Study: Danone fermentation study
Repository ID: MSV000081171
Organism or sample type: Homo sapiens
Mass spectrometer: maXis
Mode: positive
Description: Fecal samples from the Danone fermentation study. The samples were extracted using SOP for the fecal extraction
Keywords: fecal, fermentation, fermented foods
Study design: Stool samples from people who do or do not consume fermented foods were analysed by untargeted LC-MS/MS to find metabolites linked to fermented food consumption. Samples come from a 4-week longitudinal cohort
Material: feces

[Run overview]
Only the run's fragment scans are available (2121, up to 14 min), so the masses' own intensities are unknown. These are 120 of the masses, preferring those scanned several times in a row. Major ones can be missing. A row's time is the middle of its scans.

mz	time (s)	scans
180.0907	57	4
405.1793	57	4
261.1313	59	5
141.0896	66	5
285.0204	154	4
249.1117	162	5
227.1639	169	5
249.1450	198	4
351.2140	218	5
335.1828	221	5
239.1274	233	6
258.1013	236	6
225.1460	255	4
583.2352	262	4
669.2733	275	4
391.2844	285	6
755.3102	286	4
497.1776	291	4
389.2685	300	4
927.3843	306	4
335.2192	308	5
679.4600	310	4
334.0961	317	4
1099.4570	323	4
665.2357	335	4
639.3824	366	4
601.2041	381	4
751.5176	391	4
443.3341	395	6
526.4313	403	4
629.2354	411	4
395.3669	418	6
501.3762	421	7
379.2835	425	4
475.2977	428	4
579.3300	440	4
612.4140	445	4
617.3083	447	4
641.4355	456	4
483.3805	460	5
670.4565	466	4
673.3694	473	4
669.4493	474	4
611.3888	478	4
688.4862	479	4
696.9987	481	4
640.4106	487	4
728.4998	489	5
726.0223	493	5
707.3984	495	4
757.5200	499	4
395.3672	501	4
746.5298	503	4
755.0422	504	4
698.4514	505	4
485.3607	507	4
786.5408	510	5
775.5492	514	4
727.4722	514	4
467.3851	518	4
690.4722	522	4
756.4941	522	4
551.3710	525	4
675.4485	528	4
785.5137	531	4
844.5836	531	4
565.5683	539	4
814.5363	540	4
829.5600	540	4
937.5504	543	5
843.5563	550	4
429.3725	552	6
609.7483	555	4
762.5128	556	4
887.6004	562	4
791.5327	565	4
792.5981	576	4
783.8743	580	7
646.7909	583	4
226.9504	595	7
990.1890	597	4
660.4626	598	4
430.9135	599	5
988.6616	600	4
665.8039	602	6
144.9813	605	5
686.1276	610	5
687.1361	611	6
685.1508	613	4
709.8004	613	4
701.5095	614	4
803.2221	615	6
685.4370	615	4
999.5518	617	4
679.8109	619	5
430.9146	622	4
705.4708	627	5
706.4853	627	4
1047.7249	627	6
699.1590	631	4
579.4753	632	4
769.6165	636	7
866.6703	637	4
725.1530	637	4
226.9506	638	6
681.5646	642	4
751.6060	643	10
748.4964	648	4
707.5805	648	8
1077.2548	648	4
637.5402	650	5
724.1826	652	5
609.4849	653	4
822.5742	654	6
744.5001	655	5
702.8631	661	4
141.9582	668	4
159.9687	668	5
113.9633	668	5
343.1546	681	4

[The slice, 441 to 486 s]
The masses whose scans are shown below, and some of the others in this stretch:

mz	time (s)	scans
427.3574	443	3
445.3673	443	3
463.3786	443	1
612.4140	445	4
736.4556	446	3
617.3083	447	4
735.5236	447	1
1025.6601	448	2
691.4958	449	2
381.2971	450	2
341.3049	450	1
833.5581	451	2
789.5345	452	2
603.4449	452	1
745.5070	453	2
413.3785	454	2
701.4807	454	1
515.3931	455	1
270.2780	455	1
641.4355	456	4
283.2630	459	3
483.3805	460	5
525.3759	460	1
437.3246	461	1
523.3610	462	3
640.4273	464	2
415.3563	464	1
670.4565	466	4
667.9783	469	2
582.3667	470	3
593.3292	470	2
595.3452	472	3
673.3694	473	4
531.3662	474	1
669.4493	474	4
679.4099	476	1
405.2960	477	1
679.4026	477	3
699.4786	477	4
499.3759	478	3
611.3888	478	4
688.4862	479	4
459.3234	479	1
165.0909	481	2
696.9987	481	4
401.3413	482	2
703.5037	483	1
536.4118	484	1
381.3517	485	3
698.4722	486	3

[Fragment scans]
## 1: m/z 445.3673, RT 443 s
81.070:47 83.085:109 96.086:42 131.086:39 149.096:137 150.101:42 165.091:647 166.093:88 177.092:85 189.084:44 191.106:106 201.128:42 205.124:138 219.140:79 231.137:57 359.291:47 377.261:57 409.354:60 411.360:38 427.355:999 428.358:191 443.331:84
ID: Losses from the precursor: H2O to 427.355. C29H49O3+; most likely C29H48O3 as [M+H]+. No structure assigned. (p = 0.81). Likely class: Prenol lipids.
Chance of each structure for C29H48O3 [M+H]+: Cc1c(C)c2c(c(C)c1O)CC(=O)C(C)(CCCC(C)CCCC(C)CCCC(C)C)O2: 0.04 | Cc1c(C)c2c(c(C)c1O)CCC(C)(CCCC(C)CCCC(C)CCCC(C)C=O)O2 (in silico): 0.03 | Cc1c(C)c2c(c(C)c1O)CCC(C)(CCCC(C)CCCC(C)CCCC1(C)CO1)O2 (in silico): 0.03 | something else: 0.90

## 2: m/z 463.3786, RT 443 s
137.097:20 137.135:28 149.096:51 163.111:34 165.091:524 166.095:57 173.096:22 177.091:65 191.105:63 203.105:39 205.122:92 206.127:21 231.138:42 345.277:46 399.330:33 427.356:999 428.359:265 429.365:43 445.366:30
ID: Losses from the precursor: 2 H2O to 427.356. Tentatively Cc1c(C)c2c(c(C)c1O)CCC(C)(CCCC(C)CCCC(C)(O)CCCC(C)(C)O)O2 or a related isomer (C29H50O4, [M+H]+). (p = 0.51). Likely class: Prenol lipids.
Chance of each structure for C29H50O4 [M+H]+: Cc1c(C)c2c(c(C)c1O)CCC(C)(CCCC(C)CCCC(C)(O)CCCC(C)(C)O)O2: 0.37 | CC1=C(C)C(=O)C(CCC(C)(O)CCCC(C)CCCC(C)CCCC(C)(C)O)=C(C)C1=O: 0.10 | Cc1c(C)c2c(c(C)c1O)CCC(C)(CCCC(C)CC(O)CC(C)CCCC(C)(C)O)O2: 0.09 | Cc1c(C)c2c(c(C)c1O)CC(O)C(C)(CCCC(C)CCCC(C)CCCC(C)CO)O2 (in silico): 0.04 | something else: 0.40

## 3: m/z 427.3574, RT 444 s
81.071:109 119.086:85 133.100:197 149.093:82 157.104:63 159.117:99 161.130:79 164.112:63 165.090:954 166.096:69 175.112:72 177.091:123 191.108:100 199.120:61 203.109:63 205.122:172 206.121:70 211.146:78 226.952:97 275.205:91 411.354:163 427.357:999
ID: Appears at about the same time as scan 2, and the two masses fit one molecule, C29H50O4, as [M+H]+ there and [M+H-2H2O]+ here. That would make the ion C29H47O2+.
Chance of each structure for C29H46O2 [M+H]+: CC(C)=CCCC(C)=CCCC(C)CCCC1(C)CCc2c(C)c(O)c(C)c(C)c2O1: 0.31 | Cc1c(C)c2c(c(C)c1O)CCC(C)(CCCC(C)CC=CC(C)C=CCC(C)C)O2: 0.22 | C=CC(C(C)CCC=C(C)CCCC(C)C)C1(C)CCc2c(C)c(O)c(C)c(C)c2O1: 0.04 | something else: 0.43

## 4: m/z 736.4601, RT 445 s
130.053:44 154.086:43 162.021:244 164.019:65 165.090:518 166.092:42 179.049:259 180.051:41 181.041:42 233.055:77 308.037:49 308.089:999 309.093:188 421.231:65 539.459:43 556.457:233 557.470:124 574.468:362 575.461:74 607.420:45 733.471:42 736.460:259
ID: C39H66N3O8S+; most likely C39H65N3O8S as [M+H]+. No structure assigned. A better scan would help confirm this. (p = 0.82)

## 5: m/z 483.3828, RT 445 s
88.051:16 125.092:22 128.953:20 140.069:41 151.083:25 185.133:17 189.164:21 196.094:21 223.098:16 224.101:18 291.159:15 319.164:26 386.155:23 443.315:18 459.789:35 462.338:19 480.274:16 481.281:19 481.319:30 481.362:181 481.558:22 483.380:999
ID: Best ion formula, uncertain: C32H51O3+. A better scan would help confirm this.

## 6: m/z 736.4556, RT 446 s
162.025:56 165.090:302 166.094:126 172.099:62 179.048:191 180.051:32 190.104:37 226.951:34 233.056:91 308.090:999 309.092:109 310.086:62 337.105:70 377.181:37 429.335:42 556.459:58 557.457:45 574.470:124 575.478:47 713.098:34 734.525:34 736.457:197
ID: C39H66N3O8S+; most likely C39H65N3O8S as [M+H]+. No structure assigned. (p = 0.85)

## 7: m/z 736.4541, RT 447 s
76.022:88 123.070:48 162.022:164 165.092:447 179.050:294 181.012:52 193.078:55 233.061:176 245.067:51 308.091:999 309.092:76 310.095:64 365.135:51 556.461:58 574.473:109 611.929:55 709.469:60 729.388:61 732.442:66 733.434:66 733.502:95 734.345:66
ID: C39H66N3O8S+; most likely C39H65N3O8S as [M+H]+. No structure assigned. A better scan would help confirm this. (p = 0.84)

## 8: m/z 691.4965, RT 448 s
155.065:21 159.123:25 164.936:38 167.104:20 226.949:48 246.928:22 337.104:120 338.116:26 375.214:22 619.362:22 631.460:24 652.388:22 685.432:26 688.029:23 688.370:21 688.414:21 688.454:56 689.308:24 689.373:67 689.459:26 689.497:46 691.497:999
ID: No confident formula. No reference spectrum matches.

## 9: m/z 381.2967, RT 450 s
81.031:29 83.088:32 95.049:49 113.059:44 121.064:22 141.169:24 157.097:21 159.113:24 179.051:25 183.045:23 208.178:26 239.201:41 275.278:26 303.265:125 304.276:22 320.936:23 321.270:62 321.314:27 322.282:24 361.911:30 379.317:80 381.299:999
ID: Best ion formula, uncertain: C21H42NaO4+. A better scan would help confirm this.

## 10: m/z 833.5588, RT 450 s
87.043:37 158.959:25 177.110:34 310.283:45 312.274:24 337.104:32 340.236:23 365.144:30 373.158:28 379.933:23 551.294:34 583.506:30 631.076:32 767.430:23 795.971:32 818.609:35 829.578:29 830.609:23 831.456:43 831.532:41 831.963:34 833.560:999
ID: Best ion formula, uncertain: C42H82NaO14+. This ion alone may not settle the call.

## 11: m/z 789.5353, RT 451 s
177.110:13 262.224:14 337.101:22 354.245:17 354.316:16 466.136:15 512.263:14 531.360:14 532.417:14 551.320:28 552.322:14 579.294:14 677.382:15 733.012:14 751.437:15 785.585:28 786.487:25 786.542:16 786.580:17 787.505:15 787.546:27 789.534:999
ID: Best ion formula, uncertain: C40H78NaO13+. This ion alone may not settle the call.

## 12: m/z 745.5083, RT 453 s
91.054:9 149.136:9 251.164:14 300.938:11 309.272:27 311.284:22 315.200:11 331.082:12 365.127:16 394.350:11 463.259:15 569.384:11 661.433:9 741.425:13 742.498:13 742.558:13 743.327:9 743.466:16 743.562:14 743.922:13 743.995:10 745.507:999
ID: Best ion formula, uncertain: C38H74NaO12+. A better scan would help confirm this.

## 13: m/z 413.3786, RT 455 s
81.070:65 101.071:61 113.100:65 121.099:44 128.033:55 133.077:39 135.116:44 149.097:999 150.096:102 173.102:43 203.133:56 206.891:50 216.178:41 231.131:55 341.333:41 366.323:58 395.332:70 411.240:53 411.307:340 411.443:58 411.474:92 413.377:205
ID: Best ion formula, uncertain: C29H49O+. A better scan would help confirm this.

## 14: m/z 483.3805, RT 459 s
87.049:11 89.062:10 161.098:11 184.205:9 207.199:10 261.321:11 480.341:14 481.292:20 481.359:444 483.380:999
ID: Best ion formula, uncertain: C30H52NaO3+. A better scan would help confirm this.

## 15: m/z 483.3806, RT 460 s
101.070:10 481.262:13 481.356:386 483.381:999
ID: Best ion formula, uncertain: C30H52NaO3+. A better scan would help confirm this.

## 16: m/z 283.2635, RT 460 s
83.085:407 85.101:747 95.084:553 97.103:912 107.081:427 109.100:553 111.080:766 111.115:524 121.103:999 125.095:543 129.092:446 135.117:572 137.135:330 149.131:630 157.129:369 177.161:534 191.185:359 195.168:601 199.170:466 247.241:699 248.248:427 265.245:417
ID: Losses from the precursor: 2 H2O to 247.241. Assigned ions: 247.241 C18H31+, 111.080 C7H11O+, 85.101 C6H13+. Composition C18H35O2+; not identified further. Much of the strong signal is not assigned to this ion.

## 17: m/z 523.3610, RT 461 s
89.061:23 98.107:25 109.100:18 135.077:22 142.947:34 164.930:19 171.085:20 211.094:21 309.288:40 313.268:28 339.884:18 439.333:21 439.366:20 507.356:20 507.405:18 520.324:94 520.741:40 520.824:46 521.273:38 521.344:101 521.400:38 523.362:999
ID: Best ion formula, uncertain: C30H51O7+. A better scan would help confirm this.

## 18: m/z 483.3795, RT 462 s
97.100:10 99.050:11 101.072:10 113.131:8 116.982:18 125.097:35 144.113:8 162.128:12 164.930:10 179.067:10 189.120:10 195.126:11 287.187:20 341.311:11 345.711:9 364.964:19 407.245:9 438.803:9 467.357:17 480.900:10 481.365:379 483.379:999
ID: Best ion formula, uncertain: C30H52NaO3+. A better scan would help confirm this.

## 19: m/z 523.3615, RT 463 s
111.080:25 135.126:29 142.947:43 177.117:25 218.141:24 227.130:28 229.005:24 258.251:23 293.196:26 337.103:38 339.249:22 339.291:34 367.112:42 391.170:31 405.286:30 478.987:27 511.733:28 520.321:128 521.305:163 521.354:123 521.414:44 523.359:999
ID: Best ion formula, uncertain: C30H51O7+. A better scan would help confirm this.

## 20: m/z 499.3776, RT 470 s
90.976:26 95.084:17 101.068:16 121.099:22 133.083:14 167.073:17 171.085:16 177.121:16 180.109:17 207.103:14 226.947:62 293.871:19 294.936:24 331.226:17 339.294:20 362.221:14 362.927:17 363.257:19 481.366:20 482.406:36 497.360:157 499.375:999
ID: Losses from the precursor: H2O to 481.366. Best ion formula, uncertain: C30H52NaO4+. A better scan would help confirm this.

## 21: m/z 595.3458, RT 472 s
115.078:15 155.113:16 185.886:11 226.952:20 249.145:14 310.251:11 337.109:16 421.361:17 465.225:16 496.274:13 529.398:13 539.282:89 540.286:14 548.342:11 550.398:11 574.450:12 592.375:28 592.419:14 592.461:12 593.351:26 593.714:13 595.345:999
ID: Losses from the precursor: C4H8 to 539.282. Best ion formula, uncertain: C30H52NaO10+. This ion alone may not settle the call.

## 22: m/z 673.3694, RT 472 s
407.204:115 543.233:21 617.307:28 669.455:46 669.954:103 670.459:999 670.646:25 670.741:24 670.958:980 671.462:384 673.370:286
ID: Best ion formula, uncertain: C39H54NaO8+. This ion alone may not settle the call. Much of the strong signal is not assigned to this ion.

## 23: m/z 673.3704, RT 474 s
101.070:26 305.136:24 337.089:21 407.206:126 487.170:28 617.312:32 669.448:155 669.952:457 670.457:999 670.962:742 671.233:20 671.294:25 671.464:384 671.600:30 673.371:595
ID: Best ion formula, uncertain: C39H54NaO8+. This ion alone may not settle the call. Much of the strong signal is not assigned to this ion.

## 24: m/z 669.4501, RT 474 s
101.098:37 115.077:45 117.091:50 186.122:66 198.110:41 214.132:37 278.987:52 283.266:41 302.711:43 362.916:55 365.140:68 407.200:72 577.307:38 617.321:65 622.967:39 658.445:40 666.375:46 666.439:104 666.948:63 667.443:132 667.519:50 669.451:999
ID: Low-mass fragments fit 117.091 C6H13O2+. No confident formula. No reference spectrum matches.

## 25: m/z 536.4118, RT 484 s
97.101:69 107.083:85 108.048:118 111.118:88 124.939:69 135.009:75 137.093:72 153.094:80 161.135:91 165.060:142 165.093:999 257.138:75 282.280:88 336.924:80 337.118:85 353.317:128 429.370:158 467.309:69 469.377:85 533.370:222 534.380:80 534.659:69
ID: Low-mass fragments fit 111.118 C8H15+, 97.101 C7H13+. No confident formula. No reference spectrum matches.

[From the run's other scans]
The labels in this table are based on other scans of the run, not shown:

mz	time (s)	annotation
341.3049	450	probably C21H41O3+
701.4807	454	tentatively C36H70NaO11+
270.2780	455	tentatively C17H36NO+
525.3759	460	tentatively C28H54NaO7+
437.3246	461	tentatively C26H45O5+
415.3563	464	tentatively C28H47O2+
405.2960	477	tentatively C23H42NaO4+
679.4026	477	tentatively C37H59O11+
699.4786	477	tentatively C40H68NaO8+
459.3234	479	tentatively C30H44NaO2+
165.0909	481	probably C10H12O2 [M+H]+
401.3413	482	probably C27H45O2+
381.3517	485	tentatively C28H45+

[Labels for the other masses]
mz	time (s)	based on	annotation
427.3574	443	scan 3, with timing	probably [M+H-2H2O]+ of the molecule that gives 463.3786 (C29H50O4)
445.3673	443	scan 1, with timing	probably [M+H-H2O]+ of the molecule that gives 463.3786 (C29H50O4)
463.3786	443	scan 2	tentatively Cc1c(C)c2c(c(C)c1O)CCC(C)(CCCC(C)CCCC(C)(O)CCCC(C)(C)O)O2 or an isomer, C29H50O4 [M+H]+
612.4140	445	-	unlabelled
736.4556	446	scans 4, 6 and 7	probably C39H65N3O8S [M+H]+
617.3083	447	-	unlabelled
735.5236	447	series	probably a PEG-type polymer or detergent, one of a series with steps of C2H4O
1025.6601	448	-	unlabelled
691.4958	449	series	probably a PEG-type polymer or detergent, one of a series with steps of C2H4O
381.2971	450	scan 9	tentatively C21H42NaO4+
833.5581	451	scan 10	tentatively C42H82NaO14+
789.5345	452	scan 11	tentatively C40H78NaO13+
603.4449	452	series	probably a PEG-type polymer or detergent, one of a series with steps of C2H4O
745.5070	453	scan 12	tentatively C38H74NaO12+
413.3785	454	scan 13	tentatively C29H49O+
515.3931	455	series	probably a PEG-type polymer or detergent, one of a series with steps of C2H4O
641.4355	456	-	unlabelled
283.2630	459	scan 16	probably C18H35O2+ (the spectrum may be mixed)
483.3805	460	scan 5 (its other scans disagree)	tentatively C32H51O3+
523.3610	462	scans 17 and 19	tentatively C30H51O7+
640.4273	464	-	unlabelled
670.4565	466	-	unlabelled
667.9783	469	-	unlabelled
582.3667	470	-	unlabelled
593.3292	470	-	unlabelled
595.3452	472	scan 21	tentatively C30H52NaO10+
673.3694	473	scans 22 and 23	tentatively C39H54NaO8+ (the spectrum may be mixed)
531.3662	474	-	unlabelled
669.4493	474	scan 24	unlabelled
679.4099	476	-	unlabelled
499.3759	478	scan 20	tentatively C30H52NaO4+
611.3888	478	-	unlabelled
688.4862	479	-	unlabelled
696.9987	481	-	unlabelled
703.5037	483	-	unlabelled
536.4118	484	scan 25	unlabelled
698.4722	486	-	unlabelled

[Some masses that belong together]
- At 443 s, 3 masses probably come from one molecule, tentatively Cc1c(C)c2c(c(C)c1O)CCC(C)(CCCC(C)CCCC(C)(O)CCCC(C)(C)O)O2 or an isomer (C29H50O4): 463.3786 [M+H]+, 445.3673 [M+H-H2O]+ and 427.3574 [M+H-2H2O]+.